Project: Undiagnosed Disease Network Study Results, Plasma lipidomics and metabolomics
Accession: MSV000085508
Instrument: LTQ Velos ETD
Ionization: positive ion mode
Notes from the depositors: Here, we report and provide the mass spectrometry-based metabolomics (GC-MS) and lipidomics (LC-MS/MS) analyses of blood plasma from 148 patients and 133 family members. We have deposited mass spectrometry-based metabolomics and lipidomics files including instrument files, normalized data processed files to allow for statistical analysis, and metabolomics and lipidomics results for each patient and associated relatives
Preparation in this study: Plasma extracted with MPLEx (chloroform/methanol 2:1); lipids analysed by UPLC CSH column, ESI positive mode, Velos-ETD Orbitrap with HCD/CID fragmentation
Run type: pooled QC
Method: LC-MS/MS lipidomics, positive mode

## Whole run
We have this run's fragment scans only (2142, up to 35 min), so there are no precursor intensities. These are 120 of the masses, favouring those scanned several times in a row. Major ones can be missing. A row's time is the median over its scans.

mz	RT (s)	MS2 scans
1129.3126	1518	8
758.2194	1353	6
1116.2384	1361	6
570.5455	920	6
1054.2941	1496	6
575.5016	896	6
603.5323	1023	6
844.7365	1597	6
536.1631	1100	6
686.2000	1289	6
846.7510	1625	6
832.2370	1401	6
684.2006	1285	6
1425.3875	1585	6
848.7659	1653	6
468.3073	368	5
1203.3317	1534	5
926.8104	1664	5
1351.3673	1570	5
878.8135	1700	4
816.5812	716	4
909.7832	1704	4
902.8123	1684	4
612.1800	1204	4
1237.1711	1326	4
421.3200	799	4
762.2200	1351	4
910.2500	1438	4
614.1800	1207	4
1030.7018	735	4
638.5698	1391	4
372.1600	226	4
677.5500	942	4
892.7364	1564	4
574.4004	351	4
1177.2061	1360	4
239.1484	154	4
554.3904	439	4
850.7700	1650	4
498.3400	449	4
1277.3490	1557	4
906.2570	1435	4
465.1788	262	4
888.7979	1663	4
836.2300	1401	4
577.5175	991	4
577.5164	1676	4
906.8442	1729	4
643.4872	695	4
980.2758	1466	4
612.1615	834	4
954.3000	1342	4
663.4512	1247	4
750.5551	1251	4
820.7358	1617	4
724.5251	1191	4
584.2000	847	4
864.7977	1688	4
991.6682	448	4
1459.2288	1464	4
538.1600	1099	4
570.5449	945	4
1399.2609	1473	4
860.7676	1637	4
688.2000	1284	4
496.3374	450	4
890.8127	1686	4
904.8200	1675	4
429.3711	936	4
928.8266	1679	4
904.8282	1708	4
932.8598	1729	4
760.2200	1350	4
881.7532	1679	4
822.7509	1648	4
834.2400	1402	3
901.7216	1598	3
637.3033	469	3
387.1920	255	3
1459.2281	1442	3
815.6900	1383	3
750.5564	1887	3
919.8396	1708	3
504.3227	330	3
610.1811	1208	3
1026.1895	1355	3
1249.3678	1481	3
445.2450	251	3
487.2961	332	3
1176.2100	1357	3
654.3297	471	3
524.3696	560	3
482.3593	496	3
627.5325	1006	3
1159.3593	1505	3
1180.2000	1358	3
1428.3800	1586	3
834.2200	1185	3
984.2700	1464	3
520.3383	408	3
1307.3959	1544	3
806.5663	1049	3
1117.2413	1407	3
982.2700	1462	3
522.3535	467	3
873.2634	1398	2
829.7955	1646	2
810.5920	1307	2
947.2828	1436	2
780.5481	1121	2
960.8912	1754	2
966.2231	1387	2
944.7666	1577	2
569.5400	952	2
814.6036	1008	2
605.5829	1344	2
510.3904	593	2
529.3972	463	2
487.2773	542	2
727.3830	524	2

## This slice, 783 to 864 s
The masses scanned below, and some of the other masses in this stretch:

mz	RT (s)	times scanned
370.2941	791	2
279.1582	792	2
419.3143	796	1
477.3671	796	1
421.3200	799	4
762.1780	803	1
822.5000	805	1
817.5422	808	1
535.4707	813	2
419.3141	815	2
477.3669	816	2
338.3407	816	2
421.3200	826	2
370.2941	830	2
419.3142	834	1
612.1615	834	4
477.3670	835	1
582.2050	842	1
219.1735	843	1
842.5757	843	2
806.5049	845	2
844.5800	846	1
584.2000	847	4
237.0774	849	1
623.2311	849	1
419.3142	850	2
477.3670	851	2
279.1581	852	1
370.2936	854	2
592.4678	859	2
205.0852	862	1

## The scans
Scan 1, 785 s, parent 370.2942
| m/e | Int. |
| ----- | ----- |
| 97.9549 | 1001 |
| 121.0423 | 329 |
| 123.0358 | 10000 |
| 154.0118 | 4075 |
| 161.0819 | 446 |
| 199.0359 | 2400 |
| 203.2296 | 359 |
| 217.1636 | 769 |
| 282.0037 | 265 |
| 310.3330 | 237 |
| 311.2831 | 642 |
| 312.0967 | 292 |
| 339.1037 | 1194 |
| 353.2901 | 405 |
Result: Ion formula probably C21H40NO4+. This scan alone may not settle the call. Much of the strong signal is not assigned to this ion.

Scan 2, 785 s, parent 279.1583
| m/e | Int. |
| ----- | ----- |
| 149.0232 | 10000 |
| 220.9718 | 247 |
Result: Likely formula C16H22O4 ([M+H]+, ion C16H23O4+). (p = 0.79).
Candidates for C16H22O4 [M+H]+, with the chance of each:
  Dibutyl phthalate, CCCCOC(=O)c1ccccc1C(=O)OCCCC, p=0.27
  Diisobutyl phthalate, CC(C)COC(=O)c1ccccc1C(=O)OCC(C)C, p=0.08
  Octyl hydrogen phthalate, CCCCCCCCOC(=O)c1ccccc1C(=O)O, p=0.07
  other, p=0.58
Assigned peaks:
  149.0232 C8H5O3+

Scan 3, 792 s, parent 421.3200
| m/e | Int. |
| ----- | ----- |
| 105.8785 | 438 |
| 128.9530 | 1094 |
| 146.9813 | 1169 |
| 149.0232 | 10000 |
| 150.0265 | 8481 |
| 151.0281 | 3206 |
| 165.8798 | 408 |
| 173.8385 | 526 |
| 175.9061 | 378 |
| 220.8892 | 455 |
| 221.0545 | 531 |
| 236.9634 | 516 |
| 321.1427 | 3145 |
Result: Ion formula probably C26H43O4+. What was isolated is the M+2 isotope of that ion.

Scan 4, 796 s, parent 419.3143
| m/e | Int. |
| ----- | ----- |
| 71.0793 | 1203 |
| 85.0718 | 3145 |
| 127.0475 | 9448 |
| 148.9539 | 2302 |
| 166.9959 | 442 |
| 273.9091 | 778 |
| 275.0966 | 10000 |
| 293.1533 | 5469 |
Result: Ion formula C26H43O4+; adduct and structure open. This scan alone may not settle the call. Much of the strong signal is not assigned to this ion.

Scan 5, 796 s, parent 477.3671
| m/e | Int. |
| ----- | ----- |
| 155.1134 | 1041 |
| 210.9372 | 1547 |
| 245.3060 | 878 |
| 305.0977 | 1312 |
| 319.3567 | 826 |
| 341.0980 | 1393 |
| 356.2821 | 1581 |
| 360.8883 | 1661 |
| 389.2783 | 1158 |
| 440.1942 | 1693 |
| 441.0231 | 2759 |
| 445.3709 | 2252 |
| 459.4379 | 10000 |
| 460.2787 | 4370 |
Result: Ion formula probably C28H49N2O4+. This scan alone may not settle the call. Much of the strong signal is not assigned to this ion.

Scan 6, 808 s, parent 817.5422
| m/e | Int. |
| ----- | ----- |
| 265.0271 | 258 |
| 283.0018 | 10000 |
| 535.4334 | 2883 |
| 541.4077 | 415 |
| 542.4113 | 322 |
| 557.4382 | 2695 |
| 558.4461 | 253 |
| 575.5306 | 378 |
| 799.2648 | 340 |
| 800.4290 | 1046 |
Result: Likely formula C48H69N3O7 ([M+NH4]+, ion C48H73N4O7+). Another ion of the same compound would help confirm this. (p = 0.72).
Assigned peaks:
  557.4382 C32H61O7+

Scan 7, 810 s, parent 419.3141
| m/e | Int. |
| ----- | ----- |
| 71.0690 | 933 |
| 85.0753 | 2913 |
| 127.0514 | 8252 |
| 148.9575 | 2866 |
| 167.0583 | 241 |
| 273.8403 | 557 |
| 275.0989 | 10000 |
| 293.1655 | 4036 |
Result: Ion formula C26H43O4+; adduct and structure open. This scan alone may not settle the call. Much of the strong signal is not assigned to this ion.

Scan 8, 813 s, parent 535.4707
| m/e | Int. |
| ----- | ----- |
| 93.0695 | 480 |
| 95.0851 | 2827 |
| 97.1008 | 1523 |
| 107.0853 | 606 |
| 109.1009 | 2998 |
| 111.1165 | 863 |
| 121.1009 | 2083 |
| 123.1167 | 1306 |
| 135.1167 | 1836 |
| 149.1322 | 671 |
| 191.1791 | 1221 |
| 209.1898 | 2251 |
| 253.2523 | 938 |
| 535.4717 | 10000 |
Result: Ion formula probably C34H63O4+.
Assigned peaks:
  535.4717 C34H63O4+ precursor
  253.2523 C17H33O+
  209.1898 C14H25O+
  191.1791 C14H23+
  149.1322 C11H17+
  135.1167 C10H15+
  123.1167 C9H15+
  121.1009 C9H13+
  111.1165 C8H15+
  109.1009 C8H13+
  107.0853 C8H11+
  97.1008 C7H13+
  95.0851 C7H11+
  93.0695 C7H9+

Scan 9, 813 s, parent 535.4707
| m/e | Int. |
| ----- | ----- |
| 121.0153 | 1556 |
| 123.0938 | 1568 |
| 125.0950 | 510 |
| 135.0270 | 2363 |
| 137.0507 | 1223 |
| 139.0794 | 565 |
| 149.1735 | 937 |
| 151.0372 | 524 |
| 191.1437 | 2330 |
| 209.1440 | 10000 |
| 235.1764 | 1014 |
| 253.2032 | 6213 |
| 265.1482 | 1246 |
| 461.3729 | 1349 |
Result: Ion formula C34H63O4+; adduct and structure open. This scan alone may not settle the call. Much of the strong signal is not assigned to this ion.

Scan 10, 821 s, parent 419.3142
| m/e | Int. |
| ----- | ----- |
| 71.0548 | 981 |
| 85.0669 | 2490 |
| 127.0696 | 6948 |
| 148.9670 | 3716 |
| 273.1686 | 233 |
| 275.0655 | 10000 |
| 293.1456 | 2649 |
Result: Ion formula C26H43O4+; adduct and structure open. This scan alone may not settle the call. Much of the strong signal is not assigned to this ion.

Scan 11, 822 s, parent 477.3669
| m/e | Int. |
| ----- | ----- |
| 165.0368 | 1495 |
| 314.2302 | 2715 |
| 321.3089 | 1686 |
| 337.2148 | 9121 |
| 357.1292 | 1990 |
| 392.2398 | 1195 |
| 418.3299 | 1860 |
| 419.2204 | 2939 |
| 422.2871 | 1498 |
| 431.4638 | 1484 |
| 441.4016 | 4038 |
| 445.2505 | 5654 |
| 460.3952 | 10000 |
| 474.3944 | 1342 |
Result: Ion formula probably C28H49N2O4+. This scan alone may not settle the call. Much of the strong signal is not assigned to this ion.

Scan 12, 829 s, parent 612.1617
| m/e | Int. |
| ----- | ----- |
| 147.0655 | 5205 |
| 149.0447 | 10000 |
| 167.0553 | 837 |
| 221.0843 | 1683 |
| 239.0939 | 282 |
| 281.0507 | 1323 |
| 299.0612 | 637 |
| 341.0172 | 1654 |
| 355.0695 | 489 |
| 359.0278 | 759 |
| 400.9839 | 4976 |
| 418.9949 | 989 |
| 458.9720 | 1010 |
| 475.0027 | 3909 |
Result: Reads as siloxane background ion. (p = 0.95)

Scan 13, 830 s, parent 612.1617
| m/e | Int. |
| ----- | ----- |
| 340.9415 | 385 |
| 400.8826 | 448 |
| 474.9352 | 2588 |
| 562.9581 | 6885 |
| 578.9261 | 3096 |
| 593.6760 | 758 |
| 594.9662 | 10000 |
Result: Reads as siloxane background ion. This scan alone may not settle the call. (p = 0.93)

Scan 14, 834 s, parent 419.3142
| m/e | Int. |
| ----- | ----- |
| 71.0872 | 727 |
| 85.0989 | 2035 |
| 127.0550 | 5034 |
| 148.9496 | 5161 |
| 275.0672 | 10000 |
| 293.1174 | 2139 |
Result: Ion formula C26H43O4+; adduct and structure open. This scan alone may not settle the call. Much of the strong signal is not assigned to this ion.

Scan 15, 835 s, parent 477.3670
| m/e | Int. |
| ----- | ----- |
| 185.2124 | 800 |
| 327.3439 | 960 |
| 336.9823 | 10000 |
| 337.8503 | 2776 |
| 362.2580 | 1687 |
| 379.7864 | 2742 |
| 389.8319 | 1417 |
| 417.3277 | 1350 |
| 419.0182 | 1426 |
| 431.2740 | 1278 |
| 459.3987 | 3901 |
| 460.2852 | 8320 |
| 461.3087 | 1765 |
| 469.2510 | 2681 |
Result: Ion formula probably C28H49N2O4+. This scan alone may not settle the call. Much of the strong signal is not assigned to this ion.

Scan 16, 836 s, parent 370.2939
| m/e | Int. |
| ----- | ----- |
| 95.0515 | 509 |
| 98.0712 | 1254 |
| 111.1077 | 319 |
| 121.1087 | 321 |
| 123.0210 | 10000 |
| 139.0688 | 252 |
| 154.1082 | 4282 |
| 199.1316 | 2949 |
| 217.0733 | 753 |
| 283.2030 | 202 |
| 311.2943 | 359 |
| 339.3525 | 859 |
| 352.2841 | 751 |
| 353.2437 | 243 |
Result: Ion formula probably C21H40NO4+. Much of the strong signal is not assigned to this ion.

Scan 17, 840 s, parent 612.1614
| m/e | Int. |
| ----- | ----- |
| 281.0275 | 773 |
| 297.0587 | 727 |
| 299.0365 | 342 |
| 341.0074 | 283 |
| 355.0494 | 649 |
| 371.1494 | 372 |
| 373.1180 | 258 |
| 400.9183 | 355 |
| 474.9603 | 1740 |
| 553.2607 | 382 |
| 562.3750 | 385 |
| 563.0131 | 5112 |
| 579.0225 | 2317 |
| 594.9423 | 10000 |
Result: Reads as siloxane background ion. This scan alone may not settle the call. (p = 0.93)

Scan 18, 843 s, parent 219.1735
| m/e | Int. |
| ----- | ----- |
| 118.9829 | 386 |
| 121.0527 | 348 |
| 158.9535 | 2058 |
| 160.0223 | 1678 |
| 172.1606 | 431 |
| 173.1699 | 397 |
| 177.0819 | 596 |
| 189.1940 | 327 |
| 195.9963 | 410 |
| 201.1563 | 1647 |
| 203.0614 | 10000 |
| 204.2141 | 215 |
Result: Ion formula probably C15H23O+. This scan alone may not settle the call. Much of the strong signal is not assigned to this ion.

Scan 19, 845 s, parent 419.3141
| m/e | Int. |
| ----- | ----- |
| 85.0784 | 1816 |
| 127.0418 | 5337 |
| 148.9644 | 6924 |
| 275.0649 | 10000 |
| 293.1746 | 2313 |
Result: Ion formula probably C26H43O4+. This scan alone may not settle the call. Much of the strong signal is not assigned to this ion.

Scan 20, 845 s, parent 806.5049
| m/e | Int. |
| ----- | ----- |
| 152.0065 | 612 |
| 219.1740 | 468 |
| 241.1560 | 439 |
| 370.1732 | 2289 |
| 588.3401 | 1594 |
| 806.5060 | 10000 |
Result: [M+Na]+ of C48H69N3O6; a weak lead is CC(C)Cc1cc(Cn2c(=O)n(Cc3cc(CC(C)C)c(O)c(C(C)(C)C)c3)c(=O)n(Cc3cc(CC(C)C)c(O)c(C(C)(C)C)c3)c2=O)cc(C(C)(C)C)c1O or something close to it. (p = 0.51).
Assigned peaks:
  806.5060 C48H69N3NaO6+ precursor
  370.1732 C18H25N3NaO4+
  241.1560 C15H22NaO+
  219.1740 C15H23O+
  152.0065 C3H3N3NaO3+

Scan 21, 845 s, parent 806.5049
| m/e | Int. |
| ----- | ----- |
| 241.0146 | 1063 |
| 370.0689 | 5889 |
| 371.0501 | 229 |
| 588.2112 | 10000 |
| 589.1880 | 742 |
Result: Ion formula probably C48H69N3NaO6+. This scan alone may not settle the call.

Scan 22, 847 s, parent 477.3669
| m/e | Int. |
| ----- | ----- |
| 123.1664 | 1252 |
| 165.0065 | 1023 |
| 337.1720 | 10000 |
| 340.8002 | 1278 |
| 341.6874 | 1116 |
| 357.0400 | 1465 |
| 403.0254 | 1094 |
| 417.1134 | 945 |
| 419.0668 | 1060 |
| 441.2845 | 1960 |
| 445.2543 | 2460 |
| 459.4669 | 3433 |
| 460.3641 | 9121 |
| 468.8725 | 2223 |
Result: Ion formula probably C28H49N2O4+. This scan alone may not settle the call. Much of the strong signal is not assigned to this ion.

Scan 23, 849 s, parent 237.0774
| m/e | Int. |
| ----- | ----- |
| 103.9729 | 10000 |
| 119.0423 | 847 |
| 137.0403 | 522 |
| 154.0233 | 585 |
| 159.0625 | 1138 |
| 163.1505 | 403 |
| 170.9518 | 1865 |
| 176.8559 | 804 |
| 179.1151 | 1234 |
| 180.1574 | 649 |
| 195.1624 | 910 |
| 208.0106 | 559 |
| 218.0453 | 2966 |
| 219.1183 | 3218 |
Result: Ion formula probably C12H14ClN2O+. This scan alone may not settle the call. Much of the strong signal is not assigned to this ion.

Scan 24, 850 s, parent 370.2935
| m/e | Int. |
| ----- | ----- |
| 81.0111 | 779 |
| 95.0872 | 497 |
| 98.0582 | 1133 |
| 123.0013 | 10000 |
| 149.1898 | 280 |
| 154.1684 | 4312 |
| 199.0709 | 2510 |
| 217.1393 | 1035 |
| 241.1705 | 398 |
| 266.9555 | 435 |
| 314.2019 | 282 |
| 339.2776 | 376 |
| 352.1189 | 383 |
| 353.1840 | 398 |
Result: Ion formula probably C21H40NO4+. Much of the strong signal is not assigned to this ion.

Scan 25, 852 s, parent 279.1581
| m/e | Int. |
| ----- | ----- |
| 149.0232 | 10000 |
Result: Likely formula C16H22O4 ([M+H]+, ion C16H23O4+). (p = 0.77).
Candidates for C16H22O4 [M+H]+, with the chance of each:
  Dibutyl phthalate, CCCCOC(=O)c1ccccc1C(=O)OCCCC, p=0.27
  Diisobutyl phthalate, CC(C)COC(=O)c1ccccc1C(=O)OCC(C)C, p=0.08
  Octyl hydrogen phthalate, CCCCCCCCOC(=O)c1ccccc1C(=O)O, p=0.07
  other, p=0.58
Assigned peaks:
  149.0232 C8H5O3+

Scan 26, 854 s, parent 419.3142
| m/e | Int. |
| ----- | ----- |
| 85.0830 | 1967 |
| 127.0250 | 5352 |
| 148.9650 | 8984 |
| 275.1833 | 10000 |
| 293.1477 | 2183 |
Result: Ion formula probably C26H43O4+. This scan alone may not settle the call. Much of the strong signal is not assigned to this ion.

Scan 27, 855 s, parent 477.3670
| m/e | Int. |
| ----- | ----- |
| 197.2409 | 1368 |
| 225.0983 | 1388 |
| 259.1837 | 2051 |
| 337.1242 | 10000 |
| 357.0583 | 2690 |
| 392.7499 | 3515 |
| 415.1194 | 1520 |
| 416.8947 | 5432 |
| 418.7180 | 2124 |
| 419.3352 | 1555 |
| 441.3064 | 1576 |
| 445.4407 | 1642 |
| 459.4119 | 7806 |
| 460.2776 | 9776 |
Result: Ion formula probably C28H49N2O4+. This scan alone may not settle the call. Much of the strong signal is not assigned to this ion.

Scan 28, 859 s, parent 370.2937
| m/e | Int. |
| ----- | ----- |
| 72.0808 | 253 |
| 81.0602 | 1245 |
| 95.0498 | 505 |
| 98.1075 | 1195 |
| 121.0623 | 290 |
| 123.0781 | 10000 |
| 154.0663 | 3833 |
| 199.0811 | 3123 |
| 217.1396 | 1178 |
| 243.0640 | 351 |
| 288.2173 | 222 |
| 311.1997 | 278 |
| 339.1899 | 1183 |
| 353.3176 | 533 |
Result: Ion formula probably C21H40NO4+. Much of the strong signal is not assigned to this ion.

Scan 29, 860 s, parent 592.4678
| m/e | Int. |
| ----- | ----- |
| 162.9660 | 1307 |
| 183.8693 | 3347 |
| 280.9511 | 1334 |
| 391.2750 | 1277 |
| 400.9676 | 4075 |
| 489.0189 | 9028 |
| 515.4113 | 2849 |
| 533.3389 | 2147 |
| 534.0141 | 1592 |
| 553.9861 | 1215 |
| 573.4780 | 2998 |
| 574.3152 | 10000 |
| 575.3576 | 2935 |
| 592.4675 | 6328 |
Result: Ion formula C32H67NO6P+; adduct and structure open. This scan alone may not settle the call. Much of the strong signal is not assigned to this ion.

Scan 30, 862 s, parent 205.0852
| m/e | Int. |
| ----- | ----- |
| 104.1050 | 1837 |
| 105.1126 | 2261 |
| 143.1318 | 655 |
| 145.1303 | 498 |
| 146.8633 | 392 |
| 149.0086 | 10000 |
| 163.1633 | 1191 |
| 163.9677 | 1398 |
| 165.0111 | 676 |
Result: Ion formula probably C12H13O3+. This scan alone may not settle the call. Much of the strong signal is not assigned to this ion.

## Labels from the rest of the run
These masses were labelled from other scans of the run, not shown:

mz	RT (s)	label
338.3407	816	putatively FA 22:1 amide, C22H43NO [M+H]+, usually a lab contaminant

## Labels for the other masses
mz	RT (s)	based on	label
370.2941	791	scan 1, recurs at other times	tentatively C21H40NO4+ (the spectrum may be mixed) (perhaps background, or a peak's tail)
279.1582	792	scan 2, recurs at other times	probably C16H22O4 [M+H]+ (perhaps background, or a peak's tail)
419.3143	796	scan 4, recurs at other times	probably C26H43O4+ (the spectrum may be mixed) (perhaps background, or a peak's tail)
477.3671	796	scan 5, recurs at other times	tentatively C28H49N2O4+ (the spectrum may be mixed) (perhaps background, or a peak's tail)
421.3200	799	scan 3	perhaps an isotope peak of C26H43O4+
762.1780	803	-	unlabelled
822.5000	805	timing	probably [M+Na]+ of the molecule that gives 817.5422 (C48H69N3O7)
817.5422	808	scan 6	probably C48H69N3O7 [M+NH4]+
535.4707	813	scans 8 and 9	tentatively C34H63O4+
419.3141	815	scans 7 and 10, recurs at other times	probably C26H43O4+ (the spectrum may be mixed) (perhaps background, or a peak's tail)
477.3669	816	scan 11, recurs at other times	tentatively C28H49N2O4+ (the spectrum may be mixed) (perhaps background, or a peak's tail)
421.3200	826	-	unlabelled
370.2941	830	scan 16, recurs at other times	tentatively C21H40NO4+ (the spectrum may be mixed) (perhaps background, or a peak's tail)
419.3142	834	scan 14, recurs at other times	probably C26H43O4+ (the spectrum may be mixed) (perhaps background, or a peak's tail)
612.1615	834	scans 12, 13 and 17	probably a siloxane background ion
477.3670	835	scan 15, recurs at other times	tentatively C28H49N2O4+ (the spectrum may be mixed) (perhaps background, or a peak's tail)
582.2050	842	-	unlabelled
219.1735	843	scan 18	tentatively C15H23O+ (the spectrum may be mixed)
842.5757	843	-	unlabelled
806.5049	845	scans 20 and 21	tentatively CC(C)Cc1cc(Cn2c(=O)n(Cc3cc(CC(C)C)c(O)c(C(C)(C)C)c3)c(=O)n(Cc3cc(CC(C)C)c(O)c(C(C)(C)C)c3)c2=O)cc(C(C)(C)C)c1O or an isomer, C48H69N3O6 [M+Na]+, usually a lab contaminant
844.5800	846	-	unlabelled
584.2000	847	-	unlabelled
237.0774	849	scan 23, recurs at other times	tentatively C12H14ClN2O+ (the spectrum may be mixed) (perhaps background, or a peak's tail)
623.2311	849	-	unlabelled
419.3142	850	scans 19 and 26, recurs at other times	tentatively C26H43O4+ (the spectrum may be mixed) (perhaps background, or a peak's tail)
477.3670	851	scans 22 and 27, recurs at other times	tentatively C28H49N2O4+ (the spectrum may be mixed) (perhaps background, or a peak's tail)
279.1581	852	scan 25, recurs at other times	probably C16H22O4 [M+H]+ (perhaps background, or a peak's tail)
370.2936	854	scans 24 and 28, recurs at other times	tentatively C21H40NO4+ (the spectrum may be mixed) (perhaps background, or a peak's tail)
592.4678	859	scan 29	probably C32H67NO6P+ (the spectrum may be mixed)
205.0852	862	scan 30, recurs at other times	tentatively C12H13O3+ (the spectrum may be mixed) (perhaps background, or a peak's tail)

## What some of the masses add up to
- At 808 s, 2 masses probably come from one molecule, C48H69N3O7: 817.5422 [M+NH4]+ and 822.5000 [M+Na]+.